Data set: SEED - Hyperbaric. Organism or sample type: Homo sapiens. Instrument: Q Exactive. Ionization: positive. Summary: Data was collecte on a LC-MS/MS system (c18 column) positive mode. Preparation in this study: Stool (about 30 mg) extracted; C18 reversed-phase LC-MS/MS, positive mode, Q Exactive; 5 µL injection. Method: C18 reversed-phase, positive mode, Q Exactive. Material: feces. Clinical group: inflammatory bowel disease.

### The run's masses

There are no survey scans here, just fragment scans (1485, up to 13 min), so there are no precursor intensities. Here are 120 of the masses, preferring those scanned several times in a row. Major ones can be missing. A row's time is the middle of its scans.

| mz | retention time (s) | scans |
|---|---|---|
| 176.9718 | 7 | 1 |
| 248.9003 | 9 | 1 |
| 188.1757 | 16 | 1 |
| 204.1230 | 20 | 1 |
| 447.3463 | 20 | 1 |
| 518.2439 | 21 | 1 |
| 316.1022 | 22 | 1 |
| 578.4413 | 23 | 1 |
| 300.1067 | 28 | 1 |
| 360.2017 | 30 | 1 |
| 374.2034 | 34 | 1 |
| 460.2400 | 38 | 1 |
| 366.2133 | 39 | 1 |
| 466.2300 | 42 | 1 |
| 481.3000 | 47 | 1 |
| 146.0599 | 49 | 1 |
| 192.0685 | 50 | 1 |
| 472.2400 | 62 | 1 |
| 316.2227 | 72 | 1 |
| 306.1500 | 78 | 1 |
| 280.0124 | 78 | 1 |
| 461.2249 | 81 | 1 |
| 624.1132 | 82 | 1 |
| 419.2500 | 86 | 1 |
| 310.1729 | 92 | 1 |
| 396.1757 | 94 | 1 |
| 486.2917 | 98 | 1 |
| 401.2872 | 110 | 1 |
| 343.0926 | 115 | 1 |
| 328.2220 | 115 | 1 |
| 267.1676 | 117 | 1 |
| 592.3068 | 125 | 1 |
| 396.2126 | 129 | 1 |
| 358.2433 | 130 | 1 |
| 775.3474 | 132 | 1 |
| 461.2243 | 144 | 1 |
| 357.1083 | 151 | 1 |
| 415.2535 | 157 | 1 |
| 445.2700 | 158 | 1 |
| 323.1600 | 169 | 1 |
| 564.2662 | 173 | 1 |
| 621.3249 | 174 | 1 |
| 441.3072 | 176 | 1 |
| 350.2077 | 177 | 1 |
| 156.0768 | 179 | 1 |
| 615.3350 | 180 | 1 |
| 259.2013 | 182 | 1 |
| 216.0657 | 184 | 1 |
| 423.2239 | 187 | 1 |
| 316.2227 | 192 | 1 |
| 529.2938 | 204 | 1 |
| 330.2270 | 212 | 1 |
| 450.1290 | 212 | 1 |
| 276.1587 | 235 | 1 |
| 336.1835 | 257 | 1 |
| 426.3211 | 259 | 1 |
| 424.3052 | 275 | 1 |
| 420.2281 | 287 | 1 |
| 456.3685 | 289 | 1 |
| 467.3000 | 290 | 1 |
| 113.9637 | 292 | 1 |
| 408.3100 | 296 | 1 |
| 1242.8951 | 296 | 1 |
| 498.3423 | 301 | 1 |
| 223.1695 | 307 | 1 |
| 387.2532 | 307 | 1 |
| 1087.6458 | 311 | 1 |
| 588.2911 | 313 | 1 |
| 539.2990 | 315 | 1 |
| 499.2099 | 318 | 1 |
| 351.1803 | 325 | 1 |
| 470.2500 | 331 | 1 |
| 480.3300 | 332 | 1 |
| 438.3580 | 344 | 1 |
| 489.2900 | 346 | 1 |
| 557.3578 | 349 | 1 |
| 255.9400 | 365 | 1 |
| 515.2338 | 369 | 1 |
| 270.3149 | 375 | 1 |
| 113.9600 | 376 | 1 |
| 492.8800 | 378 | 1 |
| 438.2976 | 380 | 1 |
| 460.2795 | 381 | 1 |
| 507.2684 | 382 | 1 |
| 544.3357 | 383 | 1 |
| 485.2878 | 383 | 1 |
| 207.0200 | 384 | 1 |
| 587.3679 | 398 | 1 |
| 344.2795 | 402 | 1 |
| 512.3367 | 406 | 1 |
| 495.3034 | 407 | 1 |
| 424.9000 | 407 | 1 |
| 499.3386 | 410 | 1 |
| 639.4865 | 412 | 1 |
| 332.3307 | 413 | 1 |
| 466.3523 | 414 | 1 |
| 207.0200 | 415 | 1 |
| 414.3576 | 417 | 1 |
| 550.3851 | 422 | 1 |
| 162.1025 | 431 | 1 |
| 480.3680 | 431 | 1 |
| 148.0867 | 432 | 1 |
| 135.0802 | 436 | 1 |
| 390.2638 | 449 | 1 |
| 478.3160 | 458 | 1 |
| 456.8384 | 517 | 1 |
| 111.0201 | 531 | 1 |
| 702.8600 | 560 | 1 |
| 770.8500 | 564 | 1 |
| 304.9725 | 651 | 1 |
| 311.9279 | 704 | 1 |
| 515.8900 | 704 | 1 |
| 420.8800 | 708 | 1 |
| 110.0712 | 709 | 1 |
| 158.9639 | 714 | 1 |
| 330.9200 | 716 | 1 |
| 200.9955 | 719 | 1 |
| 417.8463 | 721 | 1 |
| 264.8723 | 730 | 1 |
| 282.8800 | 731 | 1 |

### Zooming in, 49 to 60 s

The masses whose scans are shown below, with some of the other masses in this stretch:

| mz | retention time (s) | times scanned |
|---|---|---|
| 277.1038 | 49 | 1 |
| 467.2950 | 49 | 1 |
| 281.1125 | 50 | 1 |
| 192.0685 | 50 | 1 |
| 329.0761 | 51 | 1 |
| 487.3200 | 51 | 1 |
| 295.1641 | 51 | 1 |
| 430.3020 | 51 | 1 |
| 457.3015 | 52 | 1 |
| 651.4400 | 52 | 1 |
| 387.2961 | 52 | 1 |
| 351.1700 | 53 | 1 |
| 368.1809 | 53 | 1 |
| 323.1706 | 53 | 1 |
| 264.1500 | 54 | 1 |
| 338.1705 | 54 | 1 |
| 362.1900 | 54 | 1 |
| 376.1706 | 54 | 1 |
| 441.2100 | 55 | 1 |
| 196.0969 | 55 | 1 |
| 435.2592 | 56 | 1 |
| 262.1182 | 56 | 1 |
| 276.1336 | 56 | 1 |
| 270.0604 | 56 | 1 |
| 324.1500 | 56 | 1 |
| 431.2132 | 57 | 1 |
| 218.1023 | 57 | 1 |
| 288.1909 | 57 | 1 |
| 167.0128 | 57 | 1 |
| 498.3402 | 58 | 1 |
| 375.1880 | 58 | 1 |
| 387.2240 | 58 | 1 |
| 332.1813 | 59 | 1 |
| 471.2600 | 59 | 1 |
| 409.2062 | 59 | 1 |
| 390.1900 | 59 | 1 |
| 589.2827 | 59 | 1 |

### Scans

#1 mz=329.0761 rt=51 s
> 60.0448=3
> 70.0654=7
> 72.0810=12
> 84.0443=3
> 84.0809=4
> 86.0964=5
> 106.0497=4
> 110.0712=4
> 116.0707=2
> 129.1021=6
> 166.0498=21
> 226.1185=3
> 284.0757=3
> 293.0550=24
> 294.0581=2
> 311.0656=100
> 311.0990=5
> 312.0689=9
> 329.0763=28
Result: C16H13N2O6+; most likely C16H12N2O6 as [M+H]+. No structure assigned.
Candidates for C16H12N2O6 [M+H]+, with the chance of each:
- Actinocin, Cc1c2oc3c(C)ccc(C(=O)O)c3nc-2c(C(=O)O)c(N)c1=O (0.21)
- O=C(O)c1cc(N=CC=Nc2ccc(O)c(C(=O)O)c2)ccc1O (0.11)
- O=C(O)c1cccc(N=CC=Nc2cccc(C(=O)O)c2O)c1O (0.07)
- O=C(O)c1cc(C=NN=Cc2ccc(O)c(C(=O)O)c2)ccc1O (0.06)
- other (0.55)
Peak formulas, by exact mass:
- 329.0763 C16H13N2O6+ (precursor)
- 311.0656 C16H11N2O5+ (loss of H2O)
- 293.0550 C16H9N2O4+ (loss of 2 H2O)
- 166.0498 C8H8NO3+ (loss of C8H5NO3)

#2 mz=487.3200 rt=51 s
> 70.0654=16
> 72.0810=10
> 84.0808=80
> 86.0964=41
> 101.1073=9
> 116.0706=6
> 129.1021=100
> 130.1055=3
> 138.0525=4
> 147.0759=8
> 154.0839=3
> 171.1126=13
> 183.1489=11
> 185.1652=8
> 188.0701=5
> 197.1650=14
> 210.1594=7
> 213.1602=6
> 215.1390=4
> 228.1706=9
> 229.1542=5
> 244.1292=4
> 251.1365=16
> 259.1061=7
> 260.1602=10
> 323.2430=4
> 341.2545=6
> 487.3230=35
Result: Small ions: 147.0759 C5H11N2O3+, 129.1021 C6H13N2O+, 116.0706 C5H10NO2+, 101.1073 C5H13N2+, 86.0964 C5H12N+, 84.0808 C5H10N+, 72.0810 C4H10N+, 70.0654 C4H8N+. Commonly read as 86.0964 (leucine or isoleucine immonium), 84.0808 (lysine or pipecolate immonium), 70.0654 (proline immonium), though other structures fit.

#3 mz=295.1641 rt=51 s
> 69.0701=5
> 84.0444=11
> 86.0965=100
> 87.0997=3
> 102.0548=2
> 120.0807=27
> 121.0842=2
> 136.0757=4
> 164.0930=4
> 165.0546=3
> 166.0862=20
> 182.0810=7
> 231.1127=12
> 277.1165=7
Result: [M+H]+ of C15H22N2O4; a weak lead is H-Leu-Tyr-OH, CC(C)CC(N)C(=O)NC(Cc1ccc(O)cc1)C(=O)O or something close to it. Likely class: Carboxylic acids and derivatives.
Peak formulas, by exact mass:
- 231.1127 C13H15N2O2+
- 182.0810 C9H12NO3+ (loss of C6H11NO)
- 166.0862 C9H12NO2+ (loss of C6H11NO2)
- 120.0807 C8H10N+ (loss of C7H13NO4)
- 86.0965 C5H12N+
- 84.0444 C4H6NO+
- 69.0701 C5H9+

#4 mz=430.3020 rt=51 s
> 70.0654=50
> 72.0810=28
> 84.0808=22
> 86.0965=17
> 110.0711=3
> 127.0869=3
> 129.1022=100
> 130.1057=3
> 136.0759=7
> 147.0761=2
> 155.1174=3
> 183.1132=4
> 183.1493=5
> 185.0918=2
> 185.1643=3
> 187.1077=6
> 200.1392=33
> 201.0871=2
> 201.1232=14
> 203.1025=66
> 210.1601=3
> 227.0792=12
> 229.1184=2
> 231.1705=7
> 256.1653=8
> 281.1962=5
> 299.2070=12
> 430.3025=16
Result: C20H40N5O5+; most likely C20H39N5O5 as [M+H]+. No structure assigned.
Peak formulas, by exact mass:
- 430.3025 C20H40N5O5+ (precursor)
- 299.2070 C14H27N4O3+ (loss of C6H13NO2)
- 281.1962 C14H25N4O2+ (loss of C6H15NO3)
- 256.1653 C12H22N3O3+ (loss of C8H18N2O2)
- 231.1705 C11H23N2O3+ (loss of C9H17N3O2)
- 203.1025 C8H15N2O4+
- 201.1232 C9H17N2O3+
- 200.1392 C9H18N3O2+
- 187.1077 C8H15N2O3+
- 183.1493 C10H19N2O+
- 136.0759 C8H10NO+
- 129.1022 C6H13N2O+
- 86.0965 C5H12N+
- 84.0808 C5H10N+
- 72.0810 C4H10N+
- 70.0654 C4H8N+

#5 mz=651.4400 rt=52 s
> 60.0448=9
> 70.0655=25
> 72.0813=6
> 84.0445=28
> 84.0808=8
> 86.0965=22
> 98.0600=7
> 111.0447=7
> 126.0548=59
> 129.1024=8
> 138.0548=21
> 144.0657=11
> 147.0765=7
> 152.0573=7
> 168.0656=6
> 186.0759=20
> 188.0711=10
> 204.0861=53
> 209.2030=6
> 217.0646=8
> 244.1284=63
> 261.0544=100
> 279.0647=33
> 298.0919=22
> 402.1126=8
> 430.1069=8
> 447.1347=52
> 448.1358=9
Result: Small ions: 168.0656 C8H10NO3+, 147.0765 C5H11N2O3+, 144.0657 C6H10NO3+, 138.0548 C7H8NO2+, 129.1024 C6H13N2O+, 126.0548 C6H8NO2+, 111.0447 C6H7O2+, 98.0600 C5H8NO+, 86.0965 C5H12N+, 84.0808 C5H10N+, 84.0445 C4H6NO+, 72.0813 C4H10N+, 70.0655 C4H8N+, 60.0448 C2H6NO+. Commonly read as 86.0965 (leucine or isoleucine immonium), 84.0445 (glutamate or glutamine fragment), 70.0655 (proline immonium), though other structures fit.

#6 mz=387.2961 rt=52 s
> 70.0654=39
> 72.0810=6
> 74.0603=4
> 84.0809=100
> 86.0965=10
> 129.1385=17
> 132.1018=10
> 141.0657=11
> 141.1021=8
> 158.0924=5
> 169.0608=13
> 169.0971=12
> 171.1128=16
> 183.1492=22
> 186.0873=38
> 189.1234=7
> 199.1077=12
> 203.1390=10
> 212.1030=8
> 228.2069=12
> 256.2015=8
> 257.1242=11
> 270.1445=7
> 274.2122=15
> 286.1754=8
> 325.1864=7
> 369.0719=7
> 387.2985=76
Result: C19H39N4O4+; most likely C19H38N4O4 as [M+H]+. No structure assigned. A better scan would help confirm this.
Peak formulas, by exact mass:
- 387.2985 C19H39N4O4+ (precursor)
- 286.1754 C13H24N3O4+ (loss of C6H15N)
- 274.2122 C13H28N3O3+ (loss of C6H11NO)
- 256.2015 C13H26N3O2+ (loss of C6H13NO2)
- 228.2069 C12H26N3O+ (loss of C7H13NO3)
- 212.1030 C9H14N3O3+
- 203.1390 C9H19N2O3+ (loss of C10H20N2O)
- 199.1077 C9H15N2O3+ (loss of C10H24N2O)
- 189.1234 C8H17N2O3+ (loss of C11H22N2O)
- 186.0873 C7H12N3O3+
- 183.1492 C10H19N2O+
- 171.1128 C8H15N2O2+
- 169.0971 C8H13N2O2+
- 169.0608 C7H9N2O3+
- 158.0924 C6H12N3O2+
- 141.1021 C7H13N2O+
- 141.0657 C6H9N2O2+
- 132.1018 C6H14NO2+
- 129.1385 C7H17N2+
- 86.0965 C5H12N+
- 84.0809 C5H10N+
- 74.0603 C3H8NO+
- 72.0810 C4H10N+
- 70.0654 C4H8N+

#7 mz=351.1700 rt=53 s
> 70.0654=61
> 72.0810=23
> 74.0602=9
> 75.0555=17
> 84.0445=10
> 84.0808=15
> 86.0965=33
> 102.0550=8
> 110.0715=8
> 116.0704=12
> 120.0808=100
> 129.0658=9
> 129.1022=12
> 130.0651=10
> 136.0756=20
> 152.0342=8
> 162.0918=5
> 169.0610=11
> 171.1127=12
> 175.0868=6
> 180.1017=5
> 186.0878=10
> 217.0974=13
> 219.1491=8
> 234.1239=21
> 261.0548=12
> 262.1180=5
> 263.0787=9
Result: Candidate ion formulas, none certain: C21H23N2O3+ 0.62. The first would be C21H22N2O3 as [M+H]+. If C21H23N2O3+: assigned product ions: 219.1491 C13H19N2O+, 217.0974 C12H13N2O2+, 180.1017 C10H14NO2+, 175.0868 C10H11N2O+, 171.1127 C8H15N2O2+, 169.0610 C7H9N2O3+, 162.0918 C10H12NO+, 152.0342 C7H6NO3+, 136.0756 C8H10NO+, 130.0651 C9H8N+, 129.1022 C6H13N2O+, 129.0658 C5H9N2O2+, 120.0808 C8H10N+, 116.0704 C5H10NO2+, 102.0550 C4H8NO2+, 86.0965 C5H12N+, 84.0808 C5H10N+, 84.0445 C4H6NO+, 75.0555 C2H7N2O+, 74.0602 C3H8NO+, 72.0810 C4H10N+, 70.0654 C4H8N+.

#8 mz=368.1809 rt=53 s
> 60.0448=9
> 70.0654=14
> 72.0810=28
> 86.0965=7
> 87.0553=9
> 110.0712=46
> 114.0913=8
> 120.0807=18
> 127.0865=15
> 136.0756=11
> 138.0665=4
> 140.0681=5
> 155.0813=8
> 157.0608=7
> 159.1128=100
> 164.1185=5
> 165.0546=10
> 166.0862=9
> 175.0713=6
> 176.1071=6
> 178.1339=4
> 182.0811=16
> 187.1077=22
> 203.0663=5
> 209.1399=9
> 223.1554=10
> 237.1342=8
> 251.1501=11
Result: [M+H]+ of C17H25N3O6; a weak lead is Ser-Val-Tyr, CC(C)C(NC(=O)C(N)CO)C(=O)NC(Cc1ccc(O)cc1)C(=O)O or something close to it.
Candidates for C17H25N3O6 [M+H]+, with the chance of each:
- Ser-Val-Tyr, CC(C)C(NC(=O)C(N)CO)C(=O)NC(Cc1ccc(O)cc1)C(=O)O (0.28)
- Val-Ser-Tyr, CC(C)C(N)C(=O)NC(CO)C(=O)NC(Cc1ccc(O)cc1)C(=O)O (0.05)
- other (0.67)
Peak formulas, by exact mass:
- 251.1501 C11H23O6+ (loss of C6H3N3)
- 237.1342 C10H21O6+ (loss of C7H5N3)
- 203.0663 C7H11N2O5+ (loss of C10H15NO)
- 187.1077 C8H15N2O3+ (loss of C9H11NO3)
- 182.0811 C9H12NO3+ (loss of C8H14N2O3)
- 178.1339 C10H16N3+ (loss of C7H10O6)
- 176.1071 C11H14NO+ (loss of C6H12N2O5)
- 175.0713 C6H11N2O4+ (loss of C11H15NO2)
- 166.0862 C9H12NO2+
- 165.0546 C9H9O3+
- 164.1185 C9H14N3+
- 159.1128 C7H15N2O2+
- 157.0608 C6H9N2O3+
- 155.0813 C7H11N2O2+
- 138.0665 C6H8N3O+
- 136.0756 C8H10NO+
- 127.0865 C6H11N2O+
- 120.0807 C8H10N+
- 114.0913 C6H12NO+
- 110.0712 C5H8N3+
- 87.0553 C3H7N2O+
- 86.0965 C5H12N+
- 72.0810 C4H10N+
- 70.0654 C4H8N+
- 60.0448 C2H6NO+

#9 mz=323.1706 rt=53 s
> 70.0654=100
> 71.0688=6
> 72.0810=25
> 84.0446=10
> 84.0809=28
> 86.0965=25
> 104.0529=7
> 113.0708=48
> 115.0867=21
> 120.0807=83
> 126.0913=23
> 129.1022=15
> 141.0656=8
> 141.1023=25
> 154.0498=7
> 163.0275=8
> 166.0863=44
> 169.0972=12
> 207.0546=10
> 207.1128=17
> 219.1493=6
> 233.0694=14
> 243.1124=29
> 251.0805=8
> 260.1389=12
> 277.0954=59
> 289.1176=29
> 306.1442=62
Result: C15H23N4O4+; most likely C15H22N4O4 as [M+H]+. No structure assigned. Likely class: Carboxylic acids and derivatives.
Candidates for C15H22N4O4 [M+H]+, with the chance of each:
- NC(=O)NCCCC(N)C(=O)NC(Cc1ccccc1)C(=O)O (in silico) (0.21)
- other (0.79)
Peak formulas, by exact mass:
- 306.1442 C15H20N3O4+ (loss of NH3)
- 260.1389 C14H18N3O2+ (loss of CH5NO2)
- 243.1124 C14H15N2O2+
- 233.0694 C12H11NO4+•
- 219.1493 C13H19N2O+ (loss of C2H4N2O3)
- 207.1128 C11H15N2O2+ (loss of C4H8N2O2)
- 169.0972 C8H13N2O2+ (loss of C7H10N2O2)
- 166.0863 C9H12NO2+ (loss of C6H11N3O2)
- 154.0498 C7H8NO3+ (loss of C8H15N3O)
- 141.1023 C7H13N2O+ (loss of C8H10N2O3)
- 141.0656 C6H9N2O2+ (loss of C9H14N2O2)
- 129.1022 C6H13N2O+ (loss of C9H10N2O3)
- 126.0913 C7H12NO+ (loss of C8H11N3O3)
- 120.0807 C8H10N+
- 115.0867 C5H11N2O+
- 113.0708 C5H9N2O+
- 86.0965 C5H12N+
- 84.0809 C5H10N+
- 84.0446 C4H6NO+
- 72.0810 C4H10N+
- 70.0654 C4H8N+

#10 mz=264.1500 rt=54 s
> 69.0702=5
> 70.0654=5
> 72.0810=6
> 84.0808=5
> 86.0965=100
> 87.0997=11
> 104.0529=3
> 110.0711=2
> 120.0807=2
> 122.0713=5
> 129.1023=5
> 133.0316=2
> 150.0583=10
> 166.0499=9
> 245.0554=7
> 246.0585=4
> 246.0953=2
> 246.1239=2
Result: Small ions: 86.0965 C5H12N+, 84.0808 C5H10N+, 72.0810 C4H10N+, 70.0654 C4H8N+, 69.0702 C5H9+. Commonly read as 86.0965 (leucine or isoleucine immonium), though other structures fit.

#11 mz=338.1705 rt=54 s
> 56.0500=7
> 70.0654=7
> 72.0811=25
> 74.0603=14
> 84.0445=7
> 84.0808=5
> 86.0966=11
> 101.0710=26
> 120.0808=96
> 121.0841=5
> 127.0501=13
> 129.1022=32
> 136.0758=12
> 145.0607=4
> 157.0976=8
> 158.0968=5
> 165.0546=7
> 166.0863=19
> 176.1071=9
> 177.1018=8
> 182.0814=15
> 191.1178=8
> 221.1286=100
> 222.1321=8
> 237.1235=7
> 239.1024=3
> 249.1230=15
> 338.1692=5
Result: C16H24N3O5+; most likely C16H23N3O5 as [M+H]+. No structure assigned.
Peak formulas, by exact mass:
- 338.1692 C16H24N3O5+ (precursor)
- 249.1230 C13H17N2O3+ (loss of C3H7NO2)
- 237.1235 C12H17N2O3+ (loss of C4H7NO2)
- 221.1286 C12H17N2O2+ (loss of C4H7NO3)
- 191.1178 C11H15N2O+ (loss of C5H9NO4)
- 182.0814 C9H12NO3+ (loss of C7H12N2O2)
- 177.1018 C10H13N2O+ (loss of C6H11NO4)
- 176.1071 C11H14NO+ (loss of C5H10N2O4)
- 166.0863 C9H12NO2+ (loss of C7H12N2O3)
- 165.0546 C9H9O3+ (loss of C7H15N3O2)
- 158.0968 C11H12N+ (loss of C5H12N2O5)
- 157.0976 C7H13N2O2+ (loss of C9H11NO3)
- 136.0758 C8H10NO+
- 129.1022 C6H13N2O+
- 127.0501 C5H7N2O2+
- 120.0808 C8H10N+
- 101.0710 C4H9N2O+
- 86.0966 C5H12N+
- 84.0808 C5H10N+
- 84.0445 C4H6NO+
- 74.0603 C3H8NO+
- 72.0811 C4H10N+
- 70.0654 C4H8N+
- 56.0500 C3H6N+

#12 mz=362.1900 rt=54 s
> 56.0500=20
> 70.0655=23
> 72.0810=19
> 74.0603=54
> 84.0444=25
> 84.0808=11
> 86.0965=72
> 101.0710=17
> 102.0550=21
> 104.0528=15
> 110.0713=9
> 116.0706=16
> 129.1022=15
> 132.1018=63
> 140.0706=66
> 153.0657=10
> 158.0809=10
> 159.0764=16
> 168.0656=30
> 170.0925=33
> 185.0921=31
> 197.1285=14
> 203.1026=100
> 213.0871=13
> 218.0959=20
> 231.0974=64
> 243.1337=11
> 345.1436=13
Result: C15H28N3O7+; most likely C15H27N3O7 as [M+H]+. No structure assigned. Likely class: Polypeptides.
Candidates for C15H27N3O7 [M+H]+, with the chance of each:
- Thr-Glu-Leu, CC(C)CC(NC(=O)C(CCC(=O)O)NC(=O)C(N)C(C)O)C(=O)O (0.25)
- Thr-Glu-Ile, CCC(C)C(NC(=O)C(CCC(=O)O)NC(=O)C(N)C(C)O)C(=O)O (0.09)
- other (0.66)
Peak formulas, by exact mass:
- 243.1337 C11H19N2O4+ (loss of C4H9NO3)
- 231.0974 C9H15N2O5+ (loss of C6H13NO2)
- 213.0871 C9H13N2O4+ (loss of C6H15NO3)
- 203.1026 C8H15N2O4+ (loss of C7H13NO3)
- 197.1285 C10H17N2O2+ (loss of C5H11NO5)
- 185.0921 C8H13N2O3+ (loss of C7H15NO4)
- 170.0925 C7H12N3O2+ (loss of C8H16O5)
- 168.0656 C8H10NO3+ (loss of C7H18N2O4)
- 159.0764 C6H11N2O3+
- 158.0809 C7H12NO3+
- 153.0657 C7H9N2O2+
- 140.0706 C7H10NO2+
- 132.1018 C6H14NO2+
- 129.1022 C6H13N2O+
- 116.0706 C5H10NO2+
- 110.0713 C5H8N3+
- 102.0550 C4H8NO2+
- 101.0710 C4H9N2O+
- 86.0965 C5H12N+
- 84.0808 C5H10N+
- 84.0444 C4H6NO+
- 74.0603 C3H8NO+
- 72.0810 C4H10N+
- 70.0655 C4H8N+
- 56.0500 C3H6N+

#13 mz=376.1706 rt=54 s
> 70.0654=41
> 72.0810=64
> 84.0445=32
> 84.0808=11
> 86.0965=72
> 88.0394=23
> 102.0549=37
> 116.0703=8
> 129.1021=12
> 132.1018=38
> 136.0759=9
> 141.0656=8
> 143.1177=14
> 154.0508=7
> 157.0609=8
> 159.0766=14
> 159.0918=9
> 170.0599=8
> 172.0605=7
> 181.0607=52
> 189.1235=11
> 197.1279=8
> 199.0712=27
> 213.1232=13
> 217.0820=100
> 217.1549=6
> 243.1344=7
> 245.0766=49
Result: C15H26N3O8+; most likely C15H25N3O8 as [M+H]+. No structure assigned. Likely class: Polypeptides.
Candidates for C15H25N3O8 [M+H]+, with the chance of each:
- Asp-Glu-Ile, CCC(C)C(NC(=O)C(CCC(=O)O)NC(=O)C(N)CC(=O)O)C(=O)O (0.12)
- Asp-Glu-Leu, CC(C)CC(NC(=O)C(CCC(=O)O)NC(=O)C(N)CC(=O)O)C(=O)O (0.10)
- Glu-Asp-Leu, CC(C)CC(NC(=O)C(CC(=O)O)NC(=O)C(N)CCC(=O)O)C(=O)O (0.03)
- other (0.75)
Peak formulas, by exact mass:
- 245.0766 C9H13N2O6+ (loss of C6H13NO2)
- 243.1344 C11H19N2O4+ (loss of C4H7NO4)
- 217.1549 C10H21N2O3+ (loss of C5H5NO5)
- 217.0820 C8H13N2O5+ (loss of C7H13NO3)
- 213.1232 C10H17N2O3+ (loss of C5H9NO5)
- 199.0712 C8H11N2O4+ (loss of C7H15NO4)
- 197.1279 C10H17N2O2+ (loss of C5H9NO6)
- 189.1235 C8H17N2O3+ (loss of C7H9NO5)
- 181.0607 C8H9N2O3+ (loss of C7H17NO5)
- 172.0605 C7H10NO4+
- 170.0599 C11H8NO+
- 159.0918 C10H11N2+
- 159.0766 C6H11N2O3+
- 157.0609 C6H9N2O3+
- 154.0508 C7H8NO3+
- 143.1177 C7H15N2O+
- 141.0656 C6H9N2O2+
- 136.0759 C8H10NO+
- 132.1018 C6H14NO2+
- 129.1021 C6H13N2O+
- 116.0703 C5H10NO2+
- 102.0549 C4H8NO2+
- 88.0394 C3H6NO2+
- 86.0965 C5H12N+
- 84.0808 C5H10N+
- 84.0445 C4H6NO+
- 72.0810 C4H10N+
- 70.0654 C4H8N+

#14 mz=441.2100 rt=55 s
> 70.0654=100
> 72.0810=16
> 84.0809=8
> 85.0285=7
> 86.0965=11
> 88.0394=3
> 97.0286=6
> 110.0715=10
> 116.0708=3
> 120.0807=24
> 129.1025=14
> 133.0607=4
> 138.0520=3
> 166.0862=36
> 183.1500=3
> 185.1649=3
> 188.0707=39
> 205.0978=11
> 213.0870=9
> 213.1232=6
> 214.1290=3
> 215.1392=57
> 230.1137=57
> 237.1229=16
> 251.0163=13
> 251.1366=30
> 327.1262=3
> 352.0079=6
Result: Small ions: 129.1025 C6H13N2O+, 120.0807 C8H10N+, 97.0286 C5H5O2+, 86.0965 C5H12N+, 85.0285 C4H5O2+, 84.0809 C5H10N+, 72.0810 C4H10N+, 70.0654 C4H8N+. Commonly read as 120.0807 (phenylalanine immonium), 70.0654 (proline immonium), though other structures fit.

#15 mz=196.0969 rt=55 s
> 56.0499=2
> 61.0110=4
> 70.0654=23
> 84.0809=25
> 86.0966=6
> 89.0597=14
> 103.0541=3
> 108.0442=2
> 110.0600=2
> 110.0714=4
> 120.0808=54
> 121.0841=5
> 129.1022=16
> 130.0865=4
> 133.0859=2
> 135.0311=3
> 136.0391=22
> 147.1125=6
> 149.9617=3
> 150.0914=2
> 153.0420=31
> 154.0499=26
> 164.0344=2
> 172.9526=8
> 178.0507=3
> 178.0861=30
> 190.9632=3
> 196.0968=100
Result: C10H14NO3+; most likely C10H13NO3 as [M+H]+. No structure assigned.
Candidates for C10H13NO3 [M+H]+, with the chance of each:
- 4-hydroxy-3-(propylamino)benzoic acid, CCCNc1cc(C(=O)O)ccc1O (0.25)
- CCCNc1ccc(C(=O)O)cc1O (in silico) (0.11)
- other (0.64)
Peak formulas, by exact mass:
- 196.0968 C10H14NO3+ (precursor)
- 178.0861 C10H12NO2+ (loss of H2O)
- 154.0499 C7H8NO3+ (loss of C3H6)
- 153.0420 C7H7NO3+•
- 150.0914 C9H12NO+ (loss of CH2O2)
- 136.0391 C7H6NO2+ (loss of C3H8O)
- 130.0865 C6H12NO2+ (loss of C4H2O)
- 120.0808 C8H10N+ (loss of C2H4O3)
- 110.0600 C6H8NO+ (loss of C4H6O2)
- 108.0442 C6H6NO+ (loss of C4H8O2)
- 103.0541 C8H7+ (loss of C2H7NO3)
- 89.0597 C4H9O2+ (loss of C6H5NO)
- 84.0809 C5H10N+ (loss of C5H4O3)
- 70.0654 C4H8N+ (loss of C6H6O3)
- 56.0499 C3H6N+ (loss of C7H8O3)

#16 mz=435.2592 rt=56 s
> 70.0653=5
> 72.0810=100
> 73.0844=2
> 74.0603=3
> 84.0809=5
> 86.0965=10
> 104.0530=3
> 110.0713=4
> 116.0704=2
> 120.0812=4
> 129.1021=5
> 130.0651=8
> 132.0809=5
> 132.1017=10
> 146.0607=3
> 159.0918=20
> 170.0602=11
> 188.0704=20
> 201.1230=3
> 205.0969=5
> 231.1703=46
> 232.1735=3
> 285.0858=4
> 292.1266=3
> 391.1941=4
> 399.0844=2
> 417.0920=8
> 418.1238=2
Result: Best ion formula, uncertain: C20H36N4NaO5+. This ion alone may not settle the call.
Peak formulas, by exact mass:
- 231.1703 C11H23N2O3+
- 205.0969 C11H13N2O2+
- 188.0704 C11H10NO2+
- 170.0602 C11H8NO+
- 159.0918 C10H11N2+
- 132.1017 C6H14NO2+
- 132.0809 C9H10N+
- 130.0651 C9H8N+
- 129.1021 C6H13N2O+
- 110.0713 C5H8N3+
- 86.0965 C5H12N+
- 84.0809 C5H10N+
- 72.0810 C4H10N+
- 70.0653 C4H8N+

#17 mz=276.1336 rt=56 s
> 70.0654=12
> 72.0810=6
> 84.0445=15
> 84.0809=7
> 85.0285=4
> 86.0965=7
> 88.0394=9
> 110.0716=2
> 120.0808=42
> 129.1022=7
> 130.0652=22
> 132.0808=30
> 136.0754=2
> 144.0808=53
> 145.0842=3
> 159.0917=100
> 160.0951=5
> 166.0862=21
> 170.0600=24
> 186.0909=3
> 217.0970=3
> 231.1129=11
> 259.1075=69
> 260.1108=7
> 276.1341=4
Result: [M+H]+ of C14H17N3O3; a weak lead is tryptophylalanine, CC(NC(=O)C(N)Cc1c[nH]c2ccccc12)C(=O)O or something close to it. Likely class: Carboxylic acids and derivatives.
Peak formulas, by exact mass:
- 276.1341 C14H18N3O3+ (precursor)
- 259.1075 C14H15N2O3+ (loss of NH3)
- 231.1129 C13H15N2O2+ (loss of CH3NO)
- 170.0600 C11H8NO+ (loss of C3H10N2O2)
- 166.0862 C9H12NO2+ (loss of C5H6N2O)
- 159.0917 C10H11N2+ (loss of C4H7NO3)
- 144.0808 C10H10N+ (loss of C4H8N2O3)
- 132.0808 C9H10N+ (loss of C5H8N2O3)
- 130.0652 C9H8N+ (loss of C5H10N2O3)
- 129.1022 C6H13N2O+ (loss of C8H5NO2)
- 120.0808 C8H10N+ (loss of C6H8N2O3)
- 88.0394 C3H6NO2+ (loss of C11H12N2O)
- 86.0965 C5H12N+ (loss of C9H6N2O3)
- 85.0285 C4H5O2+ (loss of C10H13N3O)
- 84.0809 C5H10N+ (loss of C9H8N2O3)
- 84.0445 C4H6NO+ (loss of C10H12N2O2)
- 72.0810 C4H10N+
- 70.0654 C4H8N+

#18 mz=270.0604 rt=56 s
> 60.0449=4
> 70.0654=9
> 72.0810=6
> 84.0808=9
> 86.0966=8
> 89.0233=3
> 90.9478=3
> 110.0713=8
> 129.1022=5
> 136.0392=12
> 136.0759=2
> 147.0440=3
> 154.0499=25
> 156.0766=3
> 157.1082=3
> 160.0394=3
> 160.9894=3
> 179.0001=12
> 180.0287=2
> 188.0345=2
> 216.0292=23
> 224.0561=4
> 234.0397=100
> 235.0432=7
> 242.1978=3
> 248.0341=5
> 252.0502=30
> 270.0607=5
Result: C11H12NO7+; most likely C11H11NO7 as [M+H]+. No structure assigned. Likely class: Benzene and substituted derivatives.
Peak formulas, by exact mass:
- 270.0607 C11H12NO7+ (precursor)
- 252.0502 C11H10NO6+ (loss of H2O)
- 234.0397 C11H8NO5+ (loss of 2 H2O)
- 224.0561 C10H10NO5+ (loss of CH2O2)
- 216.0292 C11H6NO4+ (loss of 3 H2O)
- 154.0499 C7H8NO3+ (loss of C4H4O4)
- 136.0392 C7H6NO2+ (loss of C4H6O5)
- 70.0654 C4H8N+ (loss of C7H4O7)

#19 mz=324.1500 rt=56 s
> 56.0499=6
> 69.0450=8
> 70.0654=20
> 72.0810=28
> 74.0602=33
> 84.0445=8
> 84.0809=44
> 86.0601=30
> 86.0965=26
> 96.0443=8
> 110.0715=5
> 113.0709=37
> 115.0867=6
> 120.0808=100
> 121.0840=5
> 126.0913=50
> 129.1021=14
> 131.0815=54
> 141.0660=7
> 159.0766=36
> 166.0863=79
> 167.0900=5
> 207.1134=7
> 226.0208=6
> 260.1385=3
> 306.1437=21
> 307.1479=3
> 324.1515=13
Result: Small ions: 159.0766 C6H11N2O3+, 141.0660 C6H9N2O2+, 131.0815 C5H11N2O2+, 129.1021 C6H13N2O+, 120.0808 C8H10N+, 115.0867 C5H11N2O+, 113.0709 C5H9N2O+, 96.0443 C5H6NO+, 86.0965 C5H12N+, 86.0601 C4H8NO+, 84.0809 C5H10N+, 84.0445 C4H6NO+, 74.0602 C3H8NO+, 72.0810 C4H10N+, 70.0654 C4H8N+, 69.0450 C3H5N2+, 56.0499 C3H6N+. Commonly read as 120.0808 (phenylalanine immonium), 86.0965 (leucine or isoleucine immonium), 84.0809 (lysine or pipecolate immonium), though other structures fit.

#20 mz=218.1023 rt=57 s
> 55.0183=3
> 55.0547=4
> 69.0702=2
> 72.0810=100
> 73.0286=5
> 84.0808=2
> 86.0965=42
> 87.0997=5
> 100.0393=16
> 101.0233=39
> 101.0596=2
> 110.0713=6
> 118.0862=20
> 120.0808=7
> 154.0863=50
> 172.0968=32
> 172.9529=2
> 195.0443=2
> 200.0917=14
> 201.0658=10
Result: Tentatively 2-(3-carboxypropanoylamino)-3-methylbutanoic acid, CC(C)C(NC(=O)CCC(=O)O)C(=O)O (C9H15NO5, [M+H]+). Likely class: Carboxylic acids and derivatives.
Candidates for C9H15NO5 [M+H]+, with the chance of each:
- 2-(3-carboxypropanoylamino)-3-methylbutanoic acid, CC(C)C(NC(=O)CCC(=O)O)C(=O)O (0.65)
- N-(3-carboxypropanoyl)-norvaline, CCCC(NC(=O)CCC(=O)O)C(=O)O (0.04)
- other (0.31)
Peak formulas, by exact mass:
- 200.0917 C9H14NO4+ (loss of H2O)
- 172.0968 C8H14NO3+ (loss of CH2O2)
- 154.0863 C8H12NO2+ (loss of CH2O2 + H2O)
- 120.0808 C8H10N+
- 118.0862 C5H12NO2+ (loss of C4H4O3)
- 101.0233 C4H5O3+ (loss of C5H11NO2)
- 100.0393 C4H6NO2+ (loss of C5H10O3)
- 86.0965 C5H12N+ (loss of C4H4O5)
- 73.0286 C3H5O2+ (loss of C6H11NO3)
- 72.0810 C4H10N+ (loss of C5H6O5)
- 55.0547 C4H7+ (loss of C5H9NO5)

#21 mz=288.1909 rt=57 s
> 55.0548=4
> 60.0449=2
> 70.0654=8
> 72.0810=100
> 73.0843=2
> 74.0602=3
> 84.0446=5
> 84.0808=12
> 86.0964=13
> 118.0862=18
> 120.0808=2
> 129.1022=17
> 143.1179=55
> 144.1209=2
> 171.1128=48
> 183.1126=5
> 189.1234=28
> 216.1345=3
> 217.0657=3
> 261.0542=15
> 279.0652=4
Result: [M+H]+ of C13H25N3O4; a weak lead is Val-Ala-Val, CC(NC(=O)C(N)C(C)C)C(=O)NC(C(=O)O)C(C)C or something close to it. Likely class: Polypeptides.
Peak formulas, by exact mass:
- 189.1234 C8H17N2O3+ (loss of C5H9NO)
- 183.1126 C9H15N2O2+ (loss of C4H11NO2)
- 171.1128 C8H15N2O2+ (loss of C5H11NO2)
- 143.1179 C7H15N2O+ (loss of C6H11NO3)
- 129.1022 C6H13N2O+ (loss of C7H13NO3)
- 118.0862 C5H12NO2+ (loss of C8H14N2O2)
- 86.0964 C5H12N+
- 84.0808 C5H10N+
- 84.0446 C4H6NO+
- 72.0810 C4H10N+
- 70.0654 C4H8N+
- 55.0548 C4H7+

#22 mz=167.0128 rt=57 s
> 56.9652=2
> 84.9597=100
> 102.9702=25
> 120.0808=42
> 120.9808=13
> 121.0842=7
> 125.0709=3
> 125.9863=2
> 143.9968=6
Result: Likely calcium adduct ion: CaC5H7N2O2+.

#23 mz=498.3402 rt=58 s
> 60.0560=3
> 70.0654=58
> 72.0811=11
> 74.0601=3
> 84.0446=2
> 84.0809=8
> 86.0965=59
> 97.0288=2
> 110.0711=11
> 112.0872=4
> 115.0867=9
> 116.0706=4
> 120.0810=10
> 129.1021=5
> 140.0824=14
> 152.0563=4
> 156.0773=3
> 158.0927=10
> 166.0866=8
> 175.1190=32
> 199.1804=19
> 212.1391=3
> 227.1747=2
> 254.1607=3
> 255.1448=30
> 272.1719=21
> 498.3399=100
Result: Composition C23H44N7O5+; not identified further. Likely class: Polypeptides.
Peak formulas, by exact mass:
- 498.3399 C23H44N7O5+ (precursor)
- 272.1719 C11H22N5O3+
- 255.1448 C11H19N4O3+
- 254.1607 C11H20N5O2+
- 212.1391 C10H18N3O2+
- 199.1804 C11H23N2O+
- 175.1190 C6H15N4O2+
- 166.0866 C9H12NO2+
- 158.0927 C6H12N3O2+
- 156.0773 C6H10N3O2+
- 140.0824 C6H10N3O+
- 129.1021 C6H13N2O+
- 120.0810 C8H10N+
- 116.0706 C5H10NO2+
- 115.0867 C5H11N2O+
- 112.0872 C5H10N3+
- 110.0711 C5H8N3+
- 86.0965 C5H12N+
- 84.0809 C5H10N+
- 84.0446 C4H6NO+
- 74.0601 C3H8NO+
- 72.0811 C4H10N+
- 70.0654 C4H8N+

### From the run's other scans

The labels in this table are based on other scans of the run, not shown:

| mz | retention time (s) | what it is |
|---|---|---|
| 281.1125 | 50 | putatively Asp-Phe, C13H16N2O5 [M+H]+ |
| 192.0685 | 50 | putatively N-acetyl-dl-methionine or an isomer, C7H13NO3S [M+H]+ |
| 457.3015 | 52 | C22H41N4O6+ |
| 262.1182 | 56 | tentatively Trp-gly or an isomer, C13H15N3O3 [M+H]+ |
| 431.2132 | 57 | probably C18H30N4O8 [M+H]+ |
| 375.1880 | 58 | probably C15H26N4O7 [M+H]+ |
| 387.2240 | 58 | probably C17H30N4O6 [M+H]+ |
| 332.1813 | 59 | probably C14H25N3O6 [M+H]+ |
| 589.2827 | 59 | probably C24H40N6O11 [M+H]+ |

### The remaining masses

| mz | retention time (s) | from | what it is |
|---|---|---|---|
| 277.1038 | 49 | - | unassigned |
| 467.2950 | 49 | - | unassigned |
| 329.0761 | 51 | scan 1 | probably C16H12N2O6 [M+H]+ |
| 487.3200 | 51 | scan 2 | unassigned |
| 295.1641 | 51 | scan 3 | tentatively H-Leu-Tyr-OH or an isomer, C15H22N2O4 [M+H]+ |
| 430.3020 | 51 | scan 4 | probably C20H39N5O5 [M+H]+ |
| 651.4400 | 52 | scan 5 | unassigned |
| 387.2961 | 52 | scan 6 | probably C19H38N4O4 [M+H]+ |
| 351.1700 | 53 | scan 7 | unassigned |
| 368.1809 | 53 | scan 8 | tentatively Ser-Val-Tyr or an isomer, C17H25N3O6 [M+H]+ |
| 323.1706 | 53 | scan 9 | probably C15H22N4O4 [M+H]+ |
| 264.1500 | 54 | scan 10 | unassigned |
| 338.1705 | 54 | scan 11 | probably C16H23N3O5 [M+H]+ |
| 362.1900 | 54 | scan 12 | probably C15H27N3O7 [M+H]+ |
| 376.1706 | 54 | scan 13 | probably C15H25N3O8 [M+H]+ |
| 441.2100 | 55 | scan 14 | unassigned |
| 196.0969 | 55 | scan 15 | probably C10H13NO3 [M+H]+ |
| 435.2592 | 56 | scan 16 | tentatively C20H36N4NaO5+ |
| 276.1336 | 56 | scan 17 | tentatively tryptophylalanine or an isomer, C14H17N3O3 [M+H]+ |
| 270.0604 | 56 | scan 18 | probably C11H11NO7 [M+H]+ |
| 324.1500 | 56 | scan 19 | unassigned |
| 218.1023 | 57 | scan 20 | tentatively 2-(3-carboxypropanoylamino)-3-methylbutanoic acid, C9H15NO5 [M+H]+ |
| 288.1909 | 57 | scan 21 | tentatively Val-Ala-Val or an isomer, C13H25N3O4 [M+H]+ |
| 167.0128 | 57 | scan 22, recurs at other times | probably a calcium adduct ion (perhaps background, or a peak's tail) |
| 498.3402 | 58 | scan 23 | C23H44N7O5+ |
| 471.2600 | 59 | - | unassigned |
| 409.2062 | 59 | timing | probably [M+Na]+ of the molecule that gives 387.2240 (C17H30N4O6) |
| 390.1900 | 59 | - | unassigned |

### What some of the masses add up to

- At 58 s, 2 masses probably come from one molecule, C17H30N4O6: 387.2240 [M+H]+ and 409.2062 [M+Na]+.